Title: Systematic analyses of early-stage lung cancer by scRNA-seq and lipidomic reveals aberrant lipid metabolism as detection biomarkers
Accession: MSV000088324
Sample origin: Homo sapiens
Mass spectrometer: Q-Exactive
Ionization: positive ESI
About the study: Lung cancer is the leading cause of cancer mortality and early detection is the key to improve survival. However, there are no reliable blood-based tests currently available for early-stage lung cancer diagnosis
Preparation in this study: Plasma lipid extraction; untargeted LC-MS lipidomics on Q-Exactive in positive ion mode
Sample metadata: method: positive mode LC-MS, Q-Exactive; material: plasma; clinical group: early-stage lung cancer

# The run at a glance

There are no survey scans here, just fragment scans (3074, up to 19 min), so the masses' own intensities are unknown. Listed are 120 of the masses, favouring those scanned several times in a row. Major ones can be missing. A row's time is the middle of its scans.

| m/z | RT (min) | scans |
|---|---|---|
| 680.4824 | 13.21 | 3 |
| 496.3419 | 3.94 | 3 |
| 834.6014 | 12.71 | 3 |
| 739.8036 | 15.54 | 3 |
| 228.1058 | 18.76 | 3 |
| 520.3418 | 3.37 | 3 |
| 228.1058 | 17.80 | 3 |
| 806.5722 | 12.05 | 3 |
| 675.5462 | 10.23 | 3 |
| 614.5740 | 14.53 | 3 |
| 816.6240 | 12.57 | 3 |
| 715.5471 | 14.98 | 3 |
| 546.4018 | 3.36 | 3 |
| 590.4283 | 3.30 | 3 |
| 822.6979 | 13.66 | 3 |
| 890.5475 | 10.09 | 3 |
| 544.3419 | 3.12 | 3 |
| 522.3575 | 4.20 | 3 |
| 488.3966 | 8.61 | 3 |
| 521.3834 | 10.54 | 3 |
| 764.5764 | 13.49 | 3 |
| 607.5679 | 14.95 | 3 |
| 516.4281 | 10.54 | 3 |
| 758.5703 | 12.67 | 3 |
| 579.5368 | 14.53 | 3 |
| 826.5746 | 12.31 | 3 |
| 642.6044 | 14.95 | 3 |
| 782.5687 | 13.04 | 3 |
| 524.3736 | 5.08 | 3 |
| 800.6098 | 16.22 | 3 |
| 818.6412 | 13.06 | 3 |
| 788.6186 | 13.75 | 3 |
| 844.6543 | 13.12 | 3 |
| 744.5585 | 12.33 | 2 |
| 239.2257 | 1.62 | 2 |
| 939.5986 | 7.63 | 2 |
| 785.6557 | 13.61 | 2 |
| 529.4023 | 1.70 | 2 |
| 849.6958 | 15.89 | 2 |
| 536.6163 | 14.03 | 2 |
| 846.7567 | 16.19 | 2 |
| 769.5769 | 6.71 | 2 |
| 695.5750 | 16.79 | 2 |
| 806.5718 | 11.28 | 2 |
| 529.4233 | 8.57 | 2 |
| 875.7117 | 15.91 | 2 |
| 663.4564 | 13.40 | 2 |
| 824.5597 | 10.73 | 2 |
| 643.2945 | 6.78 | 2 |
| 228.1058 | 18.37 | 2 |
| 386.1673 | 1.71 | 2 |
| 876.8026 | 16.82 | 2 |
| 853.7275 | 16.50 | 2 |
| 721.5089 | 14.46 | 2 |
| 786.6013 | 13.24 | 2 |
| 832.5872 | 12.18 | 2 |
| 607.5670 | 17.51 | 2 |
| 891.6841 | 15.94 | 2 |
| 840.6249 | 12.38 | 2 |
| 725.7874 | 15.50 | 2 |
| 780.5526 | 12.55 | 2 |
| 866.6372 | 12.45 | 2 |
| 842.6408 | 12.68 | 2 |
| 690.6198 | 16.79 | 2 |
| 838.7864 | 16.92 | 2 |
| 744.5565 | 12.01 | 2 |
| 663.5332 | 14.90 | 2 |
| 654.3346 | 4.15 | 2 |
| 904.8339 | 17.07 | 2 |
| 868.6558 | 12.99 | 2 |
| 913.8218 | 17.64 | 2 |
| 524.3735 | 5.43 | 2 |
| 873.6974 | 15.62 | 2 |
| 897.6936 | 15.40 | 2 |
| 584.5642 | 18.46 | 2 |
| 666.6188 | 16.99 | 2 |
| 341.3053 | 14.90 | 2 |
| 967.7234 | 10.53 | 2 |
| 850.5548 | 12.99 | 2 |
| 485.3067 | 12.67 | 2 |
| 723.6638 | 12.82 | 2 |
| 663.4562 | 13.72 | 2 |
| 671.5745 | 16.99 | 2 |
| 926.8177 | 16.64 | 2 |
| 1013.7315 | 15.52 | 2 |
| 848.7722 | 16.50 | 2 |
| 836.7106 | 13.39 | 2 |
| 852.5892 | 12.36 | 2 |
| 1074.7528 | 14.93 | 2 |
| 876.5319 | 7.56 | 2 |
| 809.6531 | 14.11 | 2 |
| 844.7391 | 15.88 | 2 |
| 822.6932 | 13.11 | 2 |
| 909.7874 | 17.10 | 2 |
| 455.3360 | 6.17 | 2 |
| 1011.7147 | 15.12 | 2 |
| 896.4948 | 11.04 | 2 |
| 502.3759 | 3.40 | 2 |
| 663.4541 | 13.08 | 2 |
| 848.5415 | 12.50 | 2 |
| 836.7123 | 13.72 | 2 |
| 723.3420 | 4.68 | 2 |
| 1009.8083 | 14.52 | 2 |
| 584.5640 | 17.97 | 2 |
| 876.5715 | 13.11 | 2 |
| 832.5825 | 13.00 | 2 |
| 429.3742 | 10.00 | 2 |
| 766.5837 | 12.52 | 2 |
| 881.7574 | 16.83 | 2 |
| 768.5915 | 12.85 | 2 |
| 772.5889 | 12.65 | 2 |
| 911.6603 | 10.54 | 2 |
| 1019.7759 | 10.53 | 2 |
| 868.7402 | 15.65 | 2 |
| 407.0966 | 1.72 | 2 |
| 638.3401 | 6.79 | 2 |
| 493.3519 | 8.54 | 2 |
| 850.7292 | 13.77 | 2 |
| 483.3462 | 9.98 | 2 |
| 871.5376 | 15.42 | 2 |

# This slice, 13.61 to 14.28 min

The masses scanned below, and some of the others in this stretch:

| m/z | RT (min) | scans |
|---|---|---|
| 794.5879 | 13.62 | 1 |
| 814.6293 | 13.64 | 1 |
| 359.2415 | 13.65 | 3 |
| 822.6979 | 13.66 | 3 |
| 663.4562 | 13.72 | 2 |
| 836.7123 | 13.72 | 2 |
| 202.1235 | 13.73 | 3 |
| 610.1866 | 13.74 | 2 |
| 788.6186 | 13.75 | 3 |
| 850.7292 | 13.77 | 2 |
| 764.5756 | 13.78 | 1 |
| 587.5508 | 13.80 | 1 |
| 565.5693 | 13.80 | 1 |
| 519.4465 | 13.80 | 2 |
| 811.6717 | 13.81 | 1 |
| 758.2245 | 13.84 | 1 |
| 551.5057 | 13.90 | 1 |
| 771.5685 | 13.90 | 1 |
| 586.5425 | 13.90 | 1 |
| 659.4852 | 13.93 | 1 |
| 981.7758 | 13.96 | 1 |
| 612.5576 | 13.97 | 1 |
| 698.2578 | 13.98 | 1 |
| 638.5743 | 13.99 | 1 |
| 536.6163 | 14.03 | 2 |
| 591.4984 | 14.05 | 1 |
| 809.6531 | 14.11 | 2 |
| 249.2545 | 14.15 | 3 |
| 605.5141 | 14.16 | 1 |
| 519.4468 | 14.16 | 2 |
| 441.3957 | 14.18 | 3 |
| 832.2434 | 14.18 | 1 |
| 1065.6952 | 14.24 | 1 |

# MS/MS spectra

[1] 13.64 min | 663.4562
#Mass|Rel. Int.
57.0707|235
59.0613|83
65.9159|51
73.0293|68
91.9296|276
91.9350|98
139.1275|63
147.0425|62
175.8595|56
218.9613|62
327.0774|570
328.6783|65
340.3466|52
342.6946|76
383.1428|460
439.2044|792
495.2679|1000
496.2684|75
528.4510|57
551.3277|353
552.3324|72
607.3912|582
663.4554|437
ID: C42H64O4P+; most likely C42H63O4P as [M+H]+. No structure assigned. This scan alone may not settle the call.
Ranked candidates for C42H63O4P [M+H]+: Tris(2,4-di-tert-butylphenyl)phosphate, CC(C)(C)c1ccc(OP(=O)(Oc2ccc(C(C)(C)C)cc2C(C)(C)C)Oc2ccc(C(C)(C)C)cc2C(C)(C)C)c(C(C)(C)C)c1, p=0.31 | tris(2,6-ditert-butylphenyl) phosphate, CC(C)(C)c1cccc(C(C)(C)C)c1OP(=O)(Oc1c(C(C)(C)C)cccc1C(C)(C)C)Oc1c(C(C)(C)C)cccc1C(C)(C)C, p=0.09 | tris(2,5-ditert-butylphenyl) phosphate, CC(C)(C)c1ccc(C(C)(C)C)c(OP(=O)(Oc2cc(C(C)(C)C)ccc2C(C)(C)C)Oc2cc(C(C)(C)C)ccc2C(C)(C)C)c1, p=0.04 | other, p=0.56
Peak formulas, by exact mass: 663.4554 C42H64O4P+ precursor | 607.3912 C38H56O4P+ (C4H8 lost) | 495.2679 C30H40O4P+ (C12H24 lost) | 439.2044 C26H32O4P+ | 383.1428 C22H24O4P+ | 57.0707 C4H9+

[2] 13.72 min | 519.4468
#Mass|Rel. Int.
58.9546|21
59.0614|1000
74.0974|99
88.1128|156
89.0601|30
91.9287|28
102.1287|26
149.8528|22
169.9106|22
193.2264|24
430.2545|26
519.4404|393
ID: By mass alone: 88.1128 C5H14N+, 74.0974 C4H12N+, 59.0614 C2H7N2+.

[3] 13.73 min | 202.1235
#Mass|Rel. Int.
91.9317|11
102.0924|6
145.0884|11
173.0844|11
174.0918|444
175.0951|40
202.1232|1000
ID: [M+H]+ of C13H15NO; best candidate, uncertain: 6-ethoxy-2,4-dimethylquinoline, CCOc1ccc2nc(C)cc(C)c2c1.
Ranked candidates for C13H15NO [M+H]+: 6-ethoxy-2,4-dimethylquinoline, CCOc1ccc2nc(C)cc(C)c2c1, p=0.66 | other, p=0.34
Peak formulas, by exact mass: 202.1232 C13H16NO+ precursor | 174.0918 C11H12NO+ (C2H4 lost)

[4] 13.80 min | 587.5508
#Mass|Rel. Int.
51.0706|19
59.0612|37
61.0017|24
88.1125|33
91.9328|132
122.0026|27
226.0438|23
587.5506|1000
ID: The ion is C36H72N2NaO2+. Another ion of the same compound would help confirm this.

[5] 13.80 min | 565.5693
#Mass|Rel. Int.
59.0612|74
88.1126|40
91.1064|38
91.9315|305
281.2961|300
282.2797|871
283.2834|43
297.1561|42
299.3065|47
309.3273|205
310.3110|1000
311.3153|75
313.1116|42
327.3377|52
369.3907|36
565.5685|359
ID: Likely N-[2-(hexadecanoylamino)ethyl]octadecanamide, CCCCCCCCCCCCCCCCCC(=O)NCCNC(=O)CCCCCCCCCCCCCCC or a close isomer (C36H72N2O2, [M+H]+).
Peak formulas, by exact mass: 565.5685 C36H73N2O2+ precursor | 327.3377 C20H43N2O+ | 310.3110 C20H40NO+ | 309.3273 C20H41N2+ | 299.3065 C18H39N2O+ | 282.2797 C18H36NO+ | 281.2961 C18H37N2+ | 88.1126 C5H14N+ | 59.0612 C2H7N2+

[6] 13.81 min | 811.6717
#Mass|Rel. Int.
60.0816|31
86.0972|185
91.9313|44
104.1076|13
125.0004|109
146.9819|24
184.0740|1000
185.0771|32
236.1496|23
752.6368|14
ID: Probably SM 42:3;O2, C47H91N2O6P, as [M+H]+.
Peak formulas, by exact mass: 184.0740 C5H15NO4P+ | 125.0004 C2H6O4P+ | 86.0972 C5H12N+

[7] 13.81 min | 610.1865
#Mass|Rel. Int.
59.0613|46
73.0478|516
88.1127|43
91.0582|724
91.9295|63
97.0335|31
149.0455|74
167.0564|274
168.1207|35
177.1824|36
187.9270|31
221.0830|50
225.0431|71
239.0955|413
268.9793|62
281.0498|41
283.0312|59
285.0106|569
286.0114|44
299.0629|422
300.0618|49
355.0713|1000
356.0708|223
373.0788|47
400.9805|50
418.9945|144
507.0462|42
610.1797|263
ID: Likely siloxane background ion.

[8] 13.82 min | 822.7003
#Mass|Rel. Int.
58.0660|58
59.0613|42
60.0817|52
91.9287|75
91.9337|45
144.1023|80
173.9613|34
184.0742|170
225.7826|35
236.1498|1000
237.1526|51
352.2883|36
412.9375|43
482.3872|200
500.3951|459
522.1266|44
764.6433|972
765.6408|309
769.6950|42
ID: By mass alone: 60.0817 C3H10N+, 58.0660 C3H8N+.

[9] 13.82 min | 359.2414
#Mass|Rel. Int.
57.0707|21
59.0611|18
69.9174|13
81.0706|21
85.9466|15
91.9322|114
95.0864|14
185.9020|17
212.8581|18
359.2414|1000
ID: The ion is C17H36NaO6+. Another ion of the same compound would help confirm this.

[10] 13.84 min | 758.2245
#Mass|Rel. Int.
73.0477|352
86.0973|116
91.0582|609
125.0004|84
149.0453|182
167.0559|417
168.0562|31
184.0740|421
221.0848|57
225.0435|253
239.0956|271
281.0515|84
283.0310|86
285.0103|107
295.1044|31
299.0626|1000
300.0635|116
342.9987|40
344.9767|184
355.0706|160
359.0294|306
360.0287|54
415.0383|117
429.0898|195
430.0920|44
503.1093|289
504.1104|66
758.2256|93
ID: Likely siloxane background ion.

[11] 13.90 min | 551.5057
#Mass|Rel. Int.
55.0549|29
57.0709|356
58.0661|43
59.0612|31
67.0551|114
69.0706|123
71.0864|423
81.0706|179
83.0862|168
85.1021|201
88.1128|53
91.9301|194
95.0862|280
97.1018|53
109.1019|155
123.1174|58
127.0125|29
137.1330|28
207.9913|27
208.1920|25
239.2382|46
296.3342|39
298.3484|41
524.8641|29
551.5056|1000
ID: Best ion formula, uncertain: C35H67O4+.
Peak formulas, by exact mass: 551.5056 C35H67O4+ precursor | 239.2382 C16H31O+ | 137.1330 C10H17+ | 123.1174 C9H15+ | 109.1019 C8H13+ | 97.1018 C7H13+ | 95.0862 C7H11+ | 85.1021 C6H13+ | 83.0862 C6H11+ | 81.0706 C6H9+ | 71.0864 C5H11+ | 69.0706 C5H9+ | 67.0551 C5H7+ | 57.0709 C4H9+ | 55.0549 C4H7+

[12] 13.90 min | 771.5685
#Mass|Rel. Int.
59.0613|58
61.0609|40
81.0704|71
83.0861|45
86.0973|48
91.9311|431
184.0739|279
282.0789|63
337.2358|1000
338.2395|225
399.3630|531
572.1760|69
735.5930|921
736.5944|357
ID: Mass differences fit HCl to 735.5930. By mass alone: 81.0704 C6H9+, 59.0613 C2H7N2+.

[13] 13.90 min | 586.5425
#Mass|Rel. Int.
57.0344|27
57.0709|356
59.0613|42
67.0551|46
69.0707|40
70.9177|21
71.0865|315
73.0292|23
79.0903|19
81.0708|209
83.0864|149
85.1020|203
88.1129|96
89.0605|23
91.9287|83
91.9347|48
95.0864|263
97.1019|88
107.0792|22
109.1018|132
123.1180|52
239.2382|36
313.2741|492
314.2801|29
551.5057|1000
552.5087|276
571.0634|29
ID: The fragments point to diacylglycerol: DG 16:0_16:0, C35H68O5, [M+NH4]+.
Peak formulas, by exact mass: 551.5057 C35H67O4+ (H2O + NH3 lost) | 313.2741 C19H37O3+ | 123.1180 C9H15+ | 109.1018 C8H13+ | 97.1019 C7H13+ | 95.0864 C7H11+ | 88.1129 C5H14N+ | 85.1020 C6H13+ | 83.0864 C6H11+ | 81.0708 C6H9+ | 71.0865 C5H11+ | 67.0551 C5H7+ | 57.0709 C4H9+

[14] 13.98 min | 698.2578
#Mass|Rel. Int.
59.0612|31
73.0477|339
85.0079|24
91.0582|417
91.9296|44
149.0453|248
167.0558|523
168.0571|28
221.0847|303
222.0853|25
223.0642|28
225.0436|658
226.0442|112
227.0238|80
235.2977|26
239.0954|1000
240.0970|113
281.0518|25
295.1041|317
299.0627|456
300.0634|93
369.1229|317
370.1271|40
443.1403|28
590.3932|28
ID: Likely siloxane background ion.

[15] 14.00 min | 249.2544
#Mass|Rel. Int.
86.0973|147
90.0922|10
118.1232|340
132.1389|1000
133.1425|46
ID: By mass alone: 132.1389 C7H18NO+, 118.1232 C6H16NO+.

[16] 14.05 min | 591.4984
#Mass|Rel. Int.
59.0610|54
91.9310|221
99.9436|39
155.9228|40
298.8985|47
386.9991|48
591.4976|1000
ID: The ion is C35H68NaO5+. Another ion of the same compound would help confirm this.

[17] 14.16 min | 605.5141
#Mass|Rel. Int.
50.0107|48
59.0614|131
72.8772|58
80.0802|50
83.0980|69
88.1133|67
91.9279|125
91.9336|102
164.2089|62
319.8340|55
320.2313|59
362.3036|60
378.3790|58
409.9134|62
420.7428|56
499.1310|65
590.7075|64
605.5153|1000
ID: Best ion formula, uncertain: C36H70NaO5+. Another ion of the same compound would help confirm this.

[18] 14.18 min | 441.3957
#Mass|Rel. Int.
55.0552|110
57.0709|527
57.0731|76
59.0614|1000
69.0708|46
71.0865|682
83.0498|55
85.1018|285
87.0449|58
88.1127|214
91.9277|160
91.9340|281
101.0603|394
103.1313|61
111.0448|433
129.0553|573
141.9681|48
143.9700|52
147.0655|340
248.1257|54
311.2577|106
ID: C27H53O4+; most likely C27H52O4 as [M+H]+. No structure assigned.
Ranked candidates for C27H52O4 [M+H]+: CCCCCCCCCCCCCOC(=O)CCCCC(=O)OCCCCCCCC (in silico), p=0.14 | other, p=0.86
Peak formulas, by exact mass: 147.0655 C6H11O4+ | 129.0553 C6H9O3+ | 111.0448 C6H7O2+ | 101.0603 C5H9O2+ | 87.0449 C4H7O2+ | 85.1018 C6H13+ | 83.0498 C5H7O+ | 71.0865 C5H11+ | 69.0708 C5H9+ | 57.0709 C4H9+ | 55.0552 C4H7+

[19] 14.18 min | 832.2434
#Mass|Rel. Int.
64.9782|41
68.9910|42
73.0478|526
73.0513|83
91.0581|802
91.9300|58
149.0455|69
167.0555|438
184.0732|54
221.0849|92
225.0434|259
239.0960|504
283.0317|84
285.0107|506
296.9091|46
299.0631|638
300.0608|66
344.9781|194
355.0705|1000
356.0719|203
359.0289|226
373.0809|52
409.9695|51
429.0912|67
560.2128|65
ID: Likely siloxane background ion.

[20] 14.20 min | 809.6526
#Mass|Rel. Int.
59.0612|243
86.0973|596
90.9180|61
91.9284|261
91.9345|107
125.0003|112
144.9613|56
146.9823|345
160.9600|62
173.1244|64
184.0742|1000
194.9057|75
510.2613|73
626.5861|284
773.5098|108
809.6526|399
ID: Best ion formula, uncertain: C45H91N2NaO6P+.
Peak formulas, by exact mass: 809.6526 C45H91N2NaO6P+ precursor | 626.5861 C40H77NNaO2+ (C5H14NO4P lost) | 146.9823 C2H5NaO4P+ | 86.0973 C5H12N+ | 59.0612 C2H7N2+

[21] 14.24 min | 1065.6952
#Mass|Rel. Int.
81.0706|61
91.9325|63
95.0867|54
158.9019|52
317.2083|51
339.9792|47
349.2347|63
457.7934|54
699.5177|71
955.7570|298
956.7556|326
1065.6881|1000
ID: By mass alone: 95.0867 C7H11+, 81.0706 C6H9+.

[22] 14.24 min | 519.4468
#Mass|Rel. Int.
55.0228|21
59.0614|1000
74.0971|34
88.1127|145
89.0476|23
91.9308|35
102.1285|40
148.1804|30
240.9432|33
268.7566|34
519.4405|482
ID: By mass alone: 88.1127 C5H14N+, 59.0614 C2H7N2+.

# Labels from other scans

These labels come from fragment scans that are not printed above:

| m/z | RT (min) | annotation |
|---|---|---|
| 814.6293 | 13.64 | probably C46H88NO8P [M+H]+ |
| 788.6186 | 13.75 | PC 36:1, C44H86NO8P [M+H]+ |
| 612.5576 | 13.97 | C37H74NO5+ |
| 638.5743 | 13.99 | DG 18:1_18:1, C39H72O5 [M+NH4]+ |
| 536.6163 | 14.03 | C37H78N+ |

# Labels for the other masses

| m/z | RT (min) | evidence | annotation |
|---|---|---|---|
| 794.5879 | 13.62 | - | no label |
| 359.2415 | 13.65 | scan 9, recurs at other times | probably C17H36NaO6+ (perhaps background, or a peak's tail) |
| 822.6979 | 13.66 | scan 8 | no label |
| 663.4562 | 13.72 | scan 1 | probably C42H63O4P [M+H]+ |
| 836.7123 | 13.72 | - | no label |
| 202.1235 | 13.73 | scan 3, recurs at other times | tentatively 6-ethoxy-2,4-dimethylquinoline, C13H15NO [M+H]+ (perhaps background, or a peak's tail) |
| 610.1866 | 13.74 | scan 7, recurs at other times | probably a siloxane background ion (perhaps background, or a peak's tail) |
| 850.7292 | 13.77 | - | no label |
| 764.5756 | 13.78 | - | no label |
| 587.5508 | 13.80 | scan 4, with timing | probably [M+Na]+ of the molecule that gives 565.5693 (likely N-[2-(hexadecanoylamino)ethyl]octadecanamide or an isomer), usually a lab contaminant |
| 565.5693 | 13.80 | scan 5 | likely N-[2-(hexadecanoylamino)ethyl]octadecanamide or an isomer, C36H72N2O2 [M+H]+, usually a lab contaminant |
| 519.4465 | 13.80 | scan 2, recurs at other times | no label (perhaps background, or a peak's tail) |
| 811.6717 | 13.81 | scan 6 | likely SM 42:3;O2, C47H91N2O6P [M+H]+ |
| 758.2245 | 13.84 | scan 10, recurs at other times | probably a siloxane background ion (perhaps background, or a peak's tail) |
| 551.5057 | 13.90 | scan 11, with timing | probably [M+H-H2O]+ of the molecule that gives 586.5425 (DG 16:0_16:0) |
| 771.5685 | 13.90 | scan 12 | no label |
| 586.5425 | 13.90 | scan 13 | DG 16:0_16:0, C35H68O5 [M+NH4]+ |
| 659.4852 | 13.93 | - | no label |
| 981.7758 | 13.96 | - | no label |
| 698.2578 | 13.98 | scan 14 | probably a siloxane background ion |
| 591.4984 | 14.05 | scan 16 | probably C35H68NaO5+ |
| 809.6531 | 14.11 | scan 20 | tentatively C45H91N2NaO6P+ |
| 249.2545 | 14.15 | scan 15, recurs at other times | no label (perhaps background, or a peak's tail) |
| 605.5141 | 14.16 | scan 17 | tentatively C36H70NaO5+ |
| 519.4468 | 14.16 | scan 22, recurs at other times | no label (perhaps background, or a peak's tail) |
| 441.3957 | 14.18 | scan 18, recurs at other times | probably C27H52O4 [M+H]+ (perhaps background, or a peak's tail) |
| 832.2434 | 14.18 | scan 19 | probably a siloxane background ion |
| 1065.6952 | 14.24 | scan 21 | no label |

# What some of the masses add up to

- At 13.80 min, 2 masses probably come from one molecule, likely N-[2-(hexadecanoylamino)ethyl]octadecanamide or an isomer (C36H72N2O2), usually a lab contaminant: 565.5693 [M+H]+ and 587.5508 [M+Na]+.
- At 13.90 min, 2 masses probably come from one molecule, DG 16:0_16:0 (C35H68O5): 586.5425 [M+NH4]+ and 551.5057 [M+H-H2O]+.